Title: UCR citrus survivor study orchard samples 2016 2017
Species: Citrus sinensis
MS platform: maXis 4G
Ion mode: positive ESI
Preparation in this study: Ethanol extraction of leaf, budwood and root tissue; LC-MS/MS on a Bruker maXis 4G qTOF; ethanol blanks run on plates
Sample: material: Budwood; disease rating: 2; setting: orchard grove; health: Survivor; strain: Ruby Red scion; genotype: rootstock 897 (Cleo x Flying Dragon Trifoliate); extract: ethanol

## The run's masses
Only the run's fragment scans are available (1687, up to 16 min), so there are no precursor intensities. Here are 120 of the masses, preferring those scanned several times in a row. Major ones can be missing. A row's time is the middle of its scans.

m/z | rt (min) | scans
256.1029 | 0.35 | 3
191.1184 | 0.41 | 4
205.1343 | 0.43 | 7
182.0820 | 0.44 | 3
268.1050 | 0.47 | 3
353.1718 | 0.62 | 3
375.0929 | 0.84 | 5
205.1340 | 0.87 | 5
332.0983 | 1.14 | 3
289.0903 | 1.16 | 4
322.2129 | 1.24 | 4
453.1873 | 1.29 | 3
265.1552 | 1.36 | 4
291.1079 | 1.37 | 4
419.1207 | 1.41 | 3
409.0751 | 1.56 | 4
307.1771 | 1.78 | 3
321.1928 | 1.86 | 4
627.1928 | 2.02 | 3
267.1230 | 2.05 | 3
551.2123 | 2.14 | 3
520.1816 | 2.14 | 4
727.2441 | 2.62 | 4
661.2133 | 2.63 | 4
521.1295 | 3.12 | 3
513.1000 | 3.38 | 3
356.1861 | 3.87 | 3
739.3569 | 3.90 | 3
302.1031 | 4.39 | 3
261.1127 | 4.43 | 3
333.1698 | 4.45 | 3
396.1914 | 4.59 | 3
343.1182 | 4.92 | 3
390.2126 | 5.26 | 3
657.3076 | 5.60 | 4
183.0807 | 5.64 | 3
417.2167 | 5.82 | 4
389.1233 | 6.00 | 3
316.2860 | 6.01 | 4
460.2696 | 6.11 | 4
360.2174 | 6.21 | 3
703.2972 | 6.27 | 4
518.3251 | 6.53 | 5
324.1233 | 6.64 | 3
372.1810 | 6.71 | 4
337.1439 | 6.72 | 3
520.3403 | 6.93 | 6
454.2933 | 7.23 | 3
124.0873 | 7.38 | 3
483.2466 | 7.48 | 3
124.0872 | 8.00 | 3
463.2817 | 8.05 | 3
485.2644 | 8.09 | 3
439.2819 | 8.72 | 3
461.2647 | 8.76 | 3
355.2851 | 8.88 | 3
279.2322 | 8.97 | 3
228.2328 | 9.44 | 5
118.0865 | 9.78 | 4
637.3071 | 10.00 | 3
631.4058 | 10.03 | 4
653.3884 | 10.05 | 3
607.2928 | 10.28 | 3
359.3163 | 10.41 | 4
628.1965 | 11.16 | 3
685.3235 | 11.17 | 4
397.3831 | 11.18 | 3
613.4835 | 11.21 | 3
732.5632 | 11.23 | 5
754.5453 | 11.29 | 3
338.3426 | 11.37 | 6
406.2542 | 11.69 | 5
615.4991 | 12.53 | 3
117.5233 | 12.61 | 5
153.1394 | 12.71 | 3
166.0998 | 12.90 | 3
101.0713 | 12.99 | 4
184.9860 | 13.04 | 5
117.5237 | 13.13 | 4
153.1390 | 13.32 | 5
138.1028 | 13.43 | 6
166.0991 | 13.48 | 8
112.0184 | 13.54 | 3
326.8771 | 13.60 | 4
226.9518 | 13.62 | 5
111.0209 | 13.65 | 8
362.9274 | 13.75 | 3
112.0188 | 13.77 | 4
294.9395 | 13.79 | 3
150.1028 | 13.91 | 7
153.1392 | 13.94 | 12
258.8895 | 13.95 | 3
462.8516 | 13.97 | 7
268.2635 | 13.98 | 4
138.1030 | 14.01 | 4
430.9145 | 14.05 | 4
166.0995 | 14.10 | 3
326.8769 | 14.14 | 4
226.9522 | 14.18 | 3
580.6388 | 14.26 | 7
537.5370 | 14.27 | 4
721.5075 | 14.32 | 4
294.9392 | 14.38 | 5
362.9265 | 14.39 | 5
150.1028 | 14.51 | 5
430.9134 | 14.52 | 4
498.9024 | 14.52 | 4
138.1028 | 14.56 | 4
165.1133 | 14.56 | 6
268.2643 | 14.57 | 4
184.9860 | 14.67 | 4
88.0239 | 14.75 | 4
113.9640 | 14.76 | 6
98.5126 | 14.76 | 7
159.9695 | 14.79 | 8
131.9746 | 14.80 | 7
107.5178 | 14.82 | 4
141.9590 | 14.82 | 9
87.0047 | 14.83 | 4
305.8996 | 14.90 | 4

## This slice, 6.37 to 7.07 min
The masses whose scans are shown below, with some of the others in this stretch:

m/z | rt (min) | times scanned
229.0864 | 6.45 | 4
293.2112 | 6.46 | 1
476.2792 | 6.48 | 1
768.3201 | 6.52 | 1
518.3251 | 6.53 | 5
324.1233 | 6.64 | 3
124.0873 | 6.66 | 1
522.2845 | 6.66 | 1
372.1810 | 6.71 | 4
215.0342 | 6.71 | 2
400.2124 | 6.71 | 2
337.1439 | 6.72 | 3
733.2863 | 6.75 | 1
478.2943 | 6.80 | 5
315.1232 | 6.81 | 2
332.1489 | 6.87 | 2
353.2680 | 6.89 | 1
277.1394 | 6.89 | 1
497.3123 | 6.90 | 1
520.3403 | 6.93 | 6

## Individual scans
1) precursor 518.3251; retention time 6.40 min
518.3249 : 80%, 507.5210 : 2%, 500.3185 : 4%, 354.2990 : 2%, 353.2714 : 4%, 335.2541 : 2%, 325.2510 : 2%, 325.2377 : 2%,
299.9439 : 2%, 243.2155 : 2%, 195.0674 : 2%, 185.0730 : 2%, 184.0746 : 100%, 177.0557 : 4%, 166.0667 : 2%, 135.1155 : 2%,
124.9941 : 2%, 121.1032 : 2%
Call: Composition C26H49NO7P+; not identified further. A better scan would help confirm this.

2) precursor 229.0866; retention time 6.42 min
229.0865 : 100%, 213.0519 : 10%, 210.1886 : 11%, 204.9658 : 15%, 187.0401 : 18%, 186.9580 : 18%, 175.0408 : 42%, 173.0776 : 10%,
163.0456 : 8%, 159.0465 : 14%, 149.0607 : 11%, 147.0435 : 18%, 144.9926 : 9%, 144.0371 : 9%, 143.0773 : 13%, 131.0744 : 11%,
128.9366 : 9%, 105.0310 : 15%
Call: Ion formula probably C14H13O3+. Some main peaks are unassigned, so the spectrum may be mixed.

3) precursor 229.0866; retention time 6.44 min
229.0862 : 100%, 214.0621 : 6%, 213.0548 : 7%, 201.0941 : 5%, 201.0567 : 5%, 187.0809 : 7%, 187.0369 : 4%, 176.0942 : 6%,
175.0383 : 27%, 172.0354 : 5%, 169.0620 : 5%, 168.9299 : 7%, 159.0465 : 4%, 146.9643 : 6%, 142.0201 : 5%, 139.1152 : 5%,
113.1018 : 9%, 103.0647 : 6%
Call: Composition C14H13O3+; not identified further.

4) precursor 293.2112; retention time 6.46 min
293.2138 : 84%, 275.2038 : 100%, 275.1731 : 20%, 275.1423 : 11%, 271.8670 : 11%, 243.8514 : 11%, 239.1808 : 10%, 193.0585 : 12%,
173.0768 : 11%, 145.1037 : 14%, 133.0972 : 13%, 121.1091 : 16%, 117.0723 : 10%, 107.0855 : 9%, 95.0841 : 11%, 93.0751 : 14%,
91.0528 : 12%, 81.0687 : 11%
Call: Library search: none. Formula: undetermined. Fragments with one fitting formula: 107.0855 C8H11+.

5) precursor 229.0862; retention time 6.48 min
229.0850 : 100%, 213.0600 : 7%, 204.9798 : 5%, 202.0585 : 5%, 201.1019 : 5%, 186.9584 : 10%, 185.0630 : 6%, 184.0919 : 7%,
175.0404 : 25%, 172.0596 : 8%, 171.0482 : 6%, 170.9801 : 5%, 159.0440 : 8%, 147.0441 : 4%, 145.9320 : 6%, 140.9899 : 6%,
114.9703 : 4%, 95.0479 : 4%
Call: Ion formula probably C14H13O3+.

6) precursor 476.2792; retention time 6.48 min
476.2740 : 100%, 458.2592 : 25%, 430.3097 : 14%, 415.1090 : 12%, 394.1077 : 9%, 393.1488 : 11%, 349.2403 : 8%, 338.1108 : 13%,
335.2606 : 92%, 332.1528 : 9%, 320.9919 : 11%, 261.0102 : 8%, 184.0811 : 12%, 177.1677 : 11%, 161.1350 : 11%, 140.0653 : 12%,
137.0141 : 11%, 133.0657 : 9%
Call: [M+H]+ of LPE 18:3, C23H42NO7P (rule-based lipid annotation).
Annotated peaks:
  m/z 476.2740 C23H43NO7P+ (precursor)
  m/z 133.0657 C9H9O+

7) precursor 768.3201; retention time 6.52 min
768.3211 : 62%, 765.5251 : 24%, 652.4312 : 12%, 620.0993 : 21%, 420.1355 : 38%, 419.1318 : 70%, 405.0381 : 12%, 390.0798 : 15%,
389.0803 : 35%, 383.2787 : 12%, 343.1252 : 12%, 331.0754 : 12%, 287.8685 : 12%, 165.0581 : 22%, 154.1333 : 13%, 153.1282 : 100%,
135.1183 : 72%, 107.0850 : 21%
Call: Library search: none. Formula: undetermined. Fragments with one fitting formula: 153.1282 C10H17O+, 107.0850 C8H11+.

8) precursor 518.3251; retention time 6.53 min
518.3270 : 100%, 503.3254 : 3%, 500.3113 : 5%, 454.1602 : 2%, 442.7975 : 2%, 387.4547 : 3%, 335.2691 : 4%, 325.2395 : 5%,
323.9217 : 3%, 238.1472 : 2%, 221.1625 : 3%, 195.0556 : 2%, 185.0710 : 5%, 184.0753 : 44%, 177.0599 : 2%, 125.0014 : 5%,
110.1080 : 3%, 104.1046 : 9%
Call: Tentatively the lipid LPC 18:3 (C26H48NO7P, [M+H]+).
Annotated peaks:
  m/z 518.3270 C26H49NO7P+ (precursor)
  m/z 184.0753 C12H10NO+

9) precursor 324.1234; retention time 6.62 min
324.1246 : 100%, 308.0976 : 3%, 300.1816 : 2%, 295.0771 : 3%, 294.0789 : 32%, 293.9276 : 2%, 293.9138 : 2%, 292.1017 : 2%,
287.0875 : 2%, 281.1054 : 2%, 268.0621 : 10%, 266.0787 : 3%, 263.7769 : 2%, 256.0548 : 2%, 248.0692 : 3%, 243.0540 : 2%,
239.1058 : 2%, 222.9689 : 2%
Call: Ion formula probably C19H18NO4+.

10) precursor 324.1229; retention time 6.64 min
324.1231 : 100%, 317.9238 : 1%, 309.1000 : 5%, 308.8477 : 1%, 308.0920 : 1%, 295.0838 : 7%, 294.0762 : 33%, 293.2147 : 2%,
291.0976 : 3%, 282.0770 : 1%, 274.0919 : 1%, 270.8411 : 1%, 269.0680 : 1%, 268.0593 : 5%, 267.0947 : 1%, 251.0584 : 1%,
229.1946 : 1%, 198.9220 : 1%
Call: Composition C19H18NO4+; not identified further. Class: Quinolines and derivatives.
Annotated peaks:
  m/z 324.1231 C19H18NO4+ (precursor)
  m/z 309.1000 C18H15NO4+•
  m/z 308.0920 C18H14NO4+ (CH4 lost)
  m/z 295.0838 C17H13NO4+•
  m/z 294.0762 C17H12NO4+ (C2H6 lost)

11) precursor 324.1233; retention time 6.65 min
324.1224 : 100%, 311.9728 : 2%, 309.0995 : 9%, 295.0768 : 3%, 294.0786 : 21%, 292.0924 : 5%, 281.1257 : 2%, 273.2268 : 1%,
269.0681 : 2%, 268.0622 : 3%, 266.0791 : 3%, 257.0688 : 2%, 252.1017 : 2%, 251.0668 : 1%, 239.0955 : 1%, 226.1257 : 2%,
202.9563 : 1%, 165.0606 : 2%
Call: Ion formula probably C19H18NO4+.

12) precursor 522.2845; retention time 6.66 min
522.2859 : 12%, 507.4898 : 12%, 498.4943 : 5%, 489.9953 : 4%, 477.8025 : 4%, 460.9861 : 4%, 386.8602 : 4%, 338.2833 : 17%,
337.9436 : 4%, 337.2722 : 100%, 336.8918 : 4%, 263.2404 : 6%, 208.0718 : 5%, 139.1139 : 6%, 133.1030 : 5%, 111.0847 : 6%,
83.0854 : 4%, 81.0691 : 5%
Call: Ion formula probably C24H45NO9P+.

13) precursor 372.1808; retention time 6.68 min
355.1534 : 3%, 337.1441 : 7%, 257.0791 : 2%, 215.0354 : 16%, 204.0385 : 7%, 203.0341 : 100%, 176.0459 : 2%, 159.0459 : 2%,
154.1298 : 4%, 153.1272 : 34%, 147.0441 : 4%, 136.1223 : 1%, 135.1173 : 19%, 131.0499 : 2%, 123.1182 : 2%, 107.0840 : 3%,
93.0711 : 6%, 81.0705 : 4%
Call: Ion C21H26NO5+, likely [M+NH4]+ of C21H22O5; structure open. Class: Coumarins and derivatives.
Ranked candidates for C21H22O5 [M+NH4]+:
  Epoxybergamottin, CC(=CCOc1c2ccoc2cc2oc(=O)ccc12)CCC1OC1(C)C: 0.17
  not listed: 0.83
Annotated peaks:
  m/z 337.1441 C21H21O4+ (H2O + NH3 lost)
  m/z 203.0341 C11H7O4+
  m/z 153.1272 C10H17O+
  m/z 147.0441 C9H7O2+
  m/z 135.1173 C10H15+
  m/z 81.0705 C6H9+

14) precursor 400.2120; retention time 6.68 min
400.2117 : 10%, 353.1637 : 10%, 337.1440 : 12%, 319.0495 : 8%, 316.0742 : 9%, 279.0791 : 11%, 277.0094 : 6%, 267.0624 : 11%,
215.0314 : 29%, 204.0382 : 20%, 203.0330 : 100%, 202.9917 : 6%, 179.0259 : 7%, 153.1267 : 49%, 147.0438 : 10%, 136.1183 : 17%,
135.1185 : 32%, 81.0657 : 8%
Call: Ion formula probably C23H30NO5+.

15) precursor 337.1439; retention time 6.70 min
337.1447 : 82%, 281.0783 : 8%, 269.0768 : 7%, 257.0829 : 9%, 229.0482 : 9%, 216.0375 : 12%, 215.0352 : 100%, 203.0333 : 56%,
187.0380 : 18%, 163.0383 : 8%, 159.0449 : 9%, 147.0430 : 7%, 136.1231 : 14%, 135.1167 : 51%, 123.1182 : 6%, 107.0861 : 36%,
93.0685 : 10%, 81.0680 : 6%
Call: Elutes with scan 13, and together they fit one molecule, C21H22O5, as [M+NH4]+ there and [M+H-H2O]+ here. The ion is then C21H21O4+.
Annotated peaks:
  m/z 337.1447 C21H21O4+ (precursor)
  m/z 215.0352 C12H7O4+
  m/z 203.0333 C11H7O4+
  m/z 163.0383 C9H7O3+
  m/z 159.0449 C10H7O2+
  m/z 135.1167 C10H15+
  m/z 107.0861 C8H11+

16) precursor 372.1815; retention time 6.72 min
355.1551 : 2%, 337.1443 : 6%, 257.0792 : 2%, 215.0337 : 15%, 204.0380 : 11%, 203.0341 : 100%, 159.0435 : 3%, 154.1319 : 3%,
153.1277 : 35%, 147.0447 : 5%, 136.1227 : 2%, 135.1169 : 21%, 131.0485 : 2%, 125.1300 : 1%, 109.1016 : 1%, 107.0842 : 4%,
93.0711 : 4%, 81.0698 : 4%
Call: Ion C21H26NO5+, likely [M+NH4]+ of C21H22O5; structure open. Class: Coumarins and derivatives.
Ranked candidates for C21H22O5 [M+NH4]+:
  Epoxybergamottin, CC(=CCOc1c2ccoc2cc2oc(=O)ccc12)CCC1OC1(C)C: 0.17
  not listed: 0.83
Annotated peaks:
  m/z 337.1443 C21H21O4+ (H2O + NH3 lost)
  m/z 215.0337 C12H7O4+
  m/z 203.0341 C11H7O4+
  m/z 153.1277 C10H17O+
  m/z 147.0447 C9H7O2+
  m/z 135.1169 C10H15+
  m/z 81.0698 C6H9+

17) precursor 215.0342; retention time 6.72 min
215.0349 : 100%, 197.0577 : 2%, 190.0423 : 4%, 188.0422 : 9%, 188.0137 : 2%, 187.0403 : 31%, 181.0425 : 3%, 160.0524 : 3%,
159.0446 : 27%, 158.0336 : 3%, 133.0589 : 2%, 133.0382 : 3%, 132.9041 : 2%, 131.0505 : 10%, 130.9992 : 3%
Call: Composition C12H7O4+; not identified further. A better scan would help confirm this.

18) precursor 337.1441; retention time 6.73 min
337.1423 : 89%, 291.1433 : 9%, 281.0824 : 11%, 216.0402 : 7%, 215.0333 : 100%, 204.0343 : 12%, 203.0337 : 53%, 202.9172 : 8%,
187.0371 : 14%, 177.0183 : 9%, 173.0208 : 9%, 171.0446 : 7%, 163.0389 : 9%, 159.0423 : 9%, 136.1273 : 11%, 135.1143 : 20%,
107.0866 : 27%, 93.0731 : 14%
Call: Appears at about the same time as scan 13, and together they fit one molecule, C21H22O5, as [M+NH4]+ there and [M+H-H2O]+ here. The ion is then C21H21O4+.
Ranked candidates for C21H20O4 [M+H]+:
  C=CC(C)=CC(C=C(C)C)c1c2occc2c(O)c2ccc(=O)oc12: 0.11
  not listed: 0.89
Annotated peaks:
  m/z 337.1423 C21H21O4+ (precursor)
  m/z 281.0824 C17H13O4+ (C4H8 lost)
  m/z 215.0333 C12H7O4+
  m/z 203.0337 C11H7O4+
  m/z 177.0183 C9H5O4+
  m/z 171.0446 C11H7O2+
  m/z 163.0389 C9H7O3+
  m/z 107.0866 C8H11+

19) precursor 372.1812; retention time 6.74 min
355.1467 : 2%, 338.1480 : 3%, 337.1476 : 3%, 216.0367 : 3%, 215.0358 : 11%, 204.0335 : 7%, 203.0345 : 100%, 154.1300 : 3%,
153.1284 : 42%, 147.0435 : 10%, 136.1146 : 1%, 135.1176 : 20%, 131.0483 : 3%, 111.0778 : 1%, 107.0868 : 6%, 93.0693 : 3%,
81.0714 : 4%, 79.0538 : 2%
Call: Ion C21H26NO5+, likely [M+NH4]+ of C21H22O5; structure open. Class: Coumarins and derivatives.
Ranked candidates for C21H22O5 [M+NH4]+:
  Epoxybergamottin, CC(=CCOc1c2ccoc2cc2oc(=O)ccc12)CCC1OC1(C)C: 0.17
  not listed: 0.83
Annotated peaks:
  m/z 203.0345 C11H7O4+
  m/z 153.1284 C10H17O+
  m/z 147.0435 C9H7O2+
  m/z 135.1176 C10H15+

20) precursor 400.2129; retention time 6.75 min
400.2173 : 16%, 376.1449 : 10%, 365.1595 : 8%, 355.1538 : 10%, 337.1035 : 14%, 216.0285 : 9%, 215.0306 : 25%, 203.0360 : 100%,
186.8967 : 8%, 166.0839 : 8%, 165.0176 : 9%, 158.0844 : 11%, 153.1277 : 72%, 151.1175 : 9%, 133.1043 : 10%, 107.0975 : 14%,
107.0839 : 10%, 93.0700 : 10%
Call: Ion formula probably C23H30NO5+.
Ranked candidates:
  CCOC(C=C(C)C)CC(C)=CCOc1c2ccoc2cc2oc(=O)ccc12 as [M+NH4]+: 0.10
  CC(=O)OCC=C(C)CCC(OC(=O)Nc1cccc2ccccc12)C(C)(C)O as [M+H]+: 0.06
  not listed: 0.84
Annotated peaks:
  m/z 355.1538 C21H23O5+ (C2H7N lost)
  m/z 216.0285 C11H6NO4+
  m/z 165.0176 C8H5O4+
  m/z 153.1277 C10H17O+
  m/z 93.0700 C7H9+

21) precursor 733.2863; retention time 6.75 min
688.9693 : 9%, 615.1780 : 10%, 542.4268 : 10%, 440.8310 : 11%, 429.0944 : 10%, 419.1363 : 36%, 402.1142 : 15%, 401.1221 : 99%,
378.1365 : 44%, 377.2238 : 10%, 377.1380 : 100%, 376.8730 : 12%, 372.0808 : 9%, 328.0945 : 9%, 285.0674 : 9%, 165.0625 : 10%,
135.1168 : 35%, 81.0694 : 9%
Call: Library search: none. Formula: undetermined. Fragments with one fitting formula: 135.1168 C10H15+, 81.0694 C6H9+.

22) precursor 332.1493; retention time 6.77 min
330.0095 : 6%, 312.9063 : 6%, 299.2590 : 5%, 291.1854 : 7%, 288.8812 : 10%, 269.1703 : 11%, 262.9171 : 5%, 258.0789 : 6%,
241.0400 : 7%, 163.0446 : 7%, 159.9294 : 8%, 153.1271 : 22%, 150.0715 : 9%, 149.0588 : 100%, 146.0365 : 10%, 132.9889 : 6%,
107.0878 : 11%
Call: Ion formula probably C18H22NO5+.

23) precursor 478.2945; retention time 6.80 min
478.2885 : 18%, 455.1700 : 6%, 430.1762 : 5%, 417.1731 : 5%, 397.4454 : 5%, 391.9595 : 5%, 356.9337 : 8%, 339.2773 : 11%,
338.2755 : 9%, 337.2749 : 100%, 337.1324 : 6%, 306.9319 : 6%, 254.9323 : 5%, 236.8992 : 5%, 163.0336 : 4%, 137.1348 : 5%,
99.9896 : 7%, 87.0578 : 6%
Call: [M+H]+ of LPE 18:2, C23H44NO7P (rule-based lipid annotation).
Annotated peaks:
  m/z 478.2885 C23H45NO7P+ (precursor)
  m/z 337.2749 C21H37O3+

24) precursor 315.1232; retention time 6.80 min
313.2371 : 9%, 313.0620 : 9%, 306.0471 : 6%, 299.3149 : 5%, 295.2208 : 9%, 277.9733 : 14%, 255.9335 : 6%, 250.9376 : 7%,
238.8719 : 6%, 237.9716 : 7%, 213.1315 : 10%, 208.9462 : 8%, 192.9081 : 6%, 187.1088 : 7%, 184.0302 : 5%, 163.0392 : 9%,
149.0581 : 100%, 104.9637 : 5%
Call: Ion formula probably C18H19O5+. A better scan would help confirm this. Some main peaks are unassigned, so the spectrum may be mixed.

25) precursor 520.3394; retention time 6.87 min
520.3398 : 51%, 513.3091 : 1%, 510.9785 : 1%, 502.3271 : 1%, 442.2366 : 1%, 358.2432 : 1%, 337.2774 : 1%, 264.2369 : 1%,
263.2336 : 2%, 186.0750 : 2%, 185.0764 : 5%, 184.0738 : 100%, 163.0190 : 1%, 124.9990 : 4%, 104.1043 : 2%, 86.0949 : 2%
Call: Ion C26H51NO7P+, likely [M+H]+ of C26H50NO7P; structure open. Class: Glycerophospholipids. A better scan would help confirm this.
Annotated peaks:
  m/z 520.3398 C26H51NO7P+ (precursor)
  m/z 184.0738 C5H15NO4P+
  m/z 124.9990 C2H6O4P+

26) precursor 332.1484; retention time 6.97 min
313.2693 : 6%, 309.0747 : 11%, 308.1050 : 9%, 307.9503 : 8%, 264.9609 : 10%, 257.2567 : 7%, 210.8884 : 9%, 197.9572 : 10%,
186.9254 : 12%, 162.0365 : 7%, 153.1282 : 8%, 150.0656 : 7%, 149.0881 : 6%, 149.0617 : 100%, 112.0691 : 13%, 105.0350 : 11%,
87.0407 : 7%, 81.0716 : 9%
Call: Composition C18H22NO5+; not identified further. A better scan would help confirm this. Some main peaks are unassigned, so the spectrum may be mixed.

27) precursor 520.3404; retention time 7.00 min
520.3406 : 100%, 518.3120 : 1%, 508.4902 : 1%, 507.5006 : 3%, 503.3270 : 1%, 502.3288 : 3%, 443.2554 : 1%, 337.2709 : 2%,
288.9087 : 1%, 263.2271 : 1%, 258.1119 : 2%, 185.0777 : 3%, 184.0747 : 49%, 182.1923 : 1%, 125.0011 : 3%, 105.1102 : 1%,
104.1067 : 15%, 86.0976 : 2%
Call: Fragments are those of a lysophosphatidylcholine. Mass fits LPC 18:2, C26H50NO7P, as [M+H]+.
Annotated peaks:
  m/z 520.3406 C26H51NO7P+ (precursor)
  m/z 502.3288 C26H49NO6P+ (H2O lost)
  m/z 258.1119 C15H16NO3+
  m/z 104.1067 C5H14NO+

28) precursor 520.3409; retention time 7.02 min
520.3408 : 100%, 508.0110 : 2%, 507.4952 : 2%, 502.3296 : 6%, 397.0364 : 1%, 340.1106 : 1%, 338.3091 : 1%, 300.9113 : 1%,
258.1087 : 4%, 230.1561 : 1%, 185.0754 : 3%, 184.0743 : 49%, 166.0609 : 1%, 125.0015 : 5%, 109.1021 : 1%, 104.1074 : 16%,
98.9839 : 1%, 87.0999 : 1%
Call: Lipid: LPC 18:2 (C26H50NO7P, [M+H]+). The chain is known only by its carbons and double bonds.
Annotated peaks:
  m/z 520.3408 C26H51NO7P+ (precursor)
  m/z 502.3296 C26H49NO6P+ (H2O lost)
  m/z 184.0743 C5H15NO4P+
  m/z 104.1074 C5H14NO+

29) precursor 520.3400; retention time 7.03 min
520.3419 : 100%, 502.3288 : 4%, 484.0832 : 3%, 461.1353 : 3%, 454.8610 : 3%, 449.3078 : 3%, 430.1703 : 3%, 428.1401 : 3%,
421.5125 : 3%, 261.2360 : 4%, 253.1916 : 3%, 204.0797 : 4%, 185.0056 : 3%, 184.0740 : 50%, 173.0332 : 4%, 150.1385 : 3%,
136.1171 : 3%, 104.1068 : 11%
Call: Fragments are those of a lysophosphatidylcholine. Mass fits LPC 18:2, C26H50NO7P, as [M+H]+.
Annotated peaks:
  m/z 520.3419 C26H51NO7P+ (precursor)
  m/z 502.3288 C26H49NO6P+ (H2O lost)
  m/z 184.0740 C5H15NO4P+
  m/z 104.1068 C5H14NO+

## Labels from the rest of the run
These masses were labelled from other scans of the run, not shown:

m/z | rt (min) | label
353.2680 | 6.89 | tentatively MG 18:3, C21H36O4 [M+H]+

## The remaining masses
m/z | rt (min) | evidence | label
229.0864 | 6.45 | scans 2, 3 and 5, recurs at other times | tentatively C14H13O3+ (the spectrum may be mixed) (perhaps background, or a peak's tail)
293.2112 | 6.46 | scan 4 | unknown
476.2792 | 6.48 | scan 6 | LPE 18:3, C23H42NO7P [M+H]+
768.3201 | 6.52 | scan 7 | unknown
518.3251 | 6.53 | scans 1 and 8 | tentatively LPC 18:3, C26H48NO7P [M+H]+
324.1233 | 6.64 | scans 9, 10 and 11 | tentatively C19H18NO4+
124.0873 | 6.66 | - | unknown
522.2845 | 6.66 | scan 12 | tentatively C24H45NO9P+
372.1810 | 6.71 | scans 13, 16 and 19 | probably C21H22O5 [M+NH4]+
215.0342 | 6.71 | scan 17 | probably C12H7O4+
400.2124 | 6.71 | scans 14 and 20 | tentatively C23H30NO5+
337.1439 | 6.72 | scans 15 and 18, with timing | probably [M+H-H2O]+ of the molecule that gives 372.1810 (C21H22O5)
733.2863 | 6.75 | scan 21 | unknown
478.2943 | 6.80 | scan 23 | LPE 18:2, C23H44NO7P [M+H]+
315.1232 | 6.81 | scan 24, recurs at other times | tentatively C18H19O5+ (the spectrum may be mixed) (perhaps background, or a peak's tail)
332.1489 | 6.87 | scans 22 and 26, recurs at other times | tentatively C18H22NO5+ (perhaps background, or a peak's tail)
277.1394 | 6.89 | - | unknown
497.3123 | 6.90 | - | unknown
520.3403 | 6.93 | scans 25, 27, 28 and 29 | LPC 18:2, C26H50NO7P [M+H]+

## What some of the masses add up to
- At 6.71 min, 2 masses probably come from one molecule, C21H22O5: 372.1810 [M+NH4]+ and 337.1439 [M+H-H2O]+.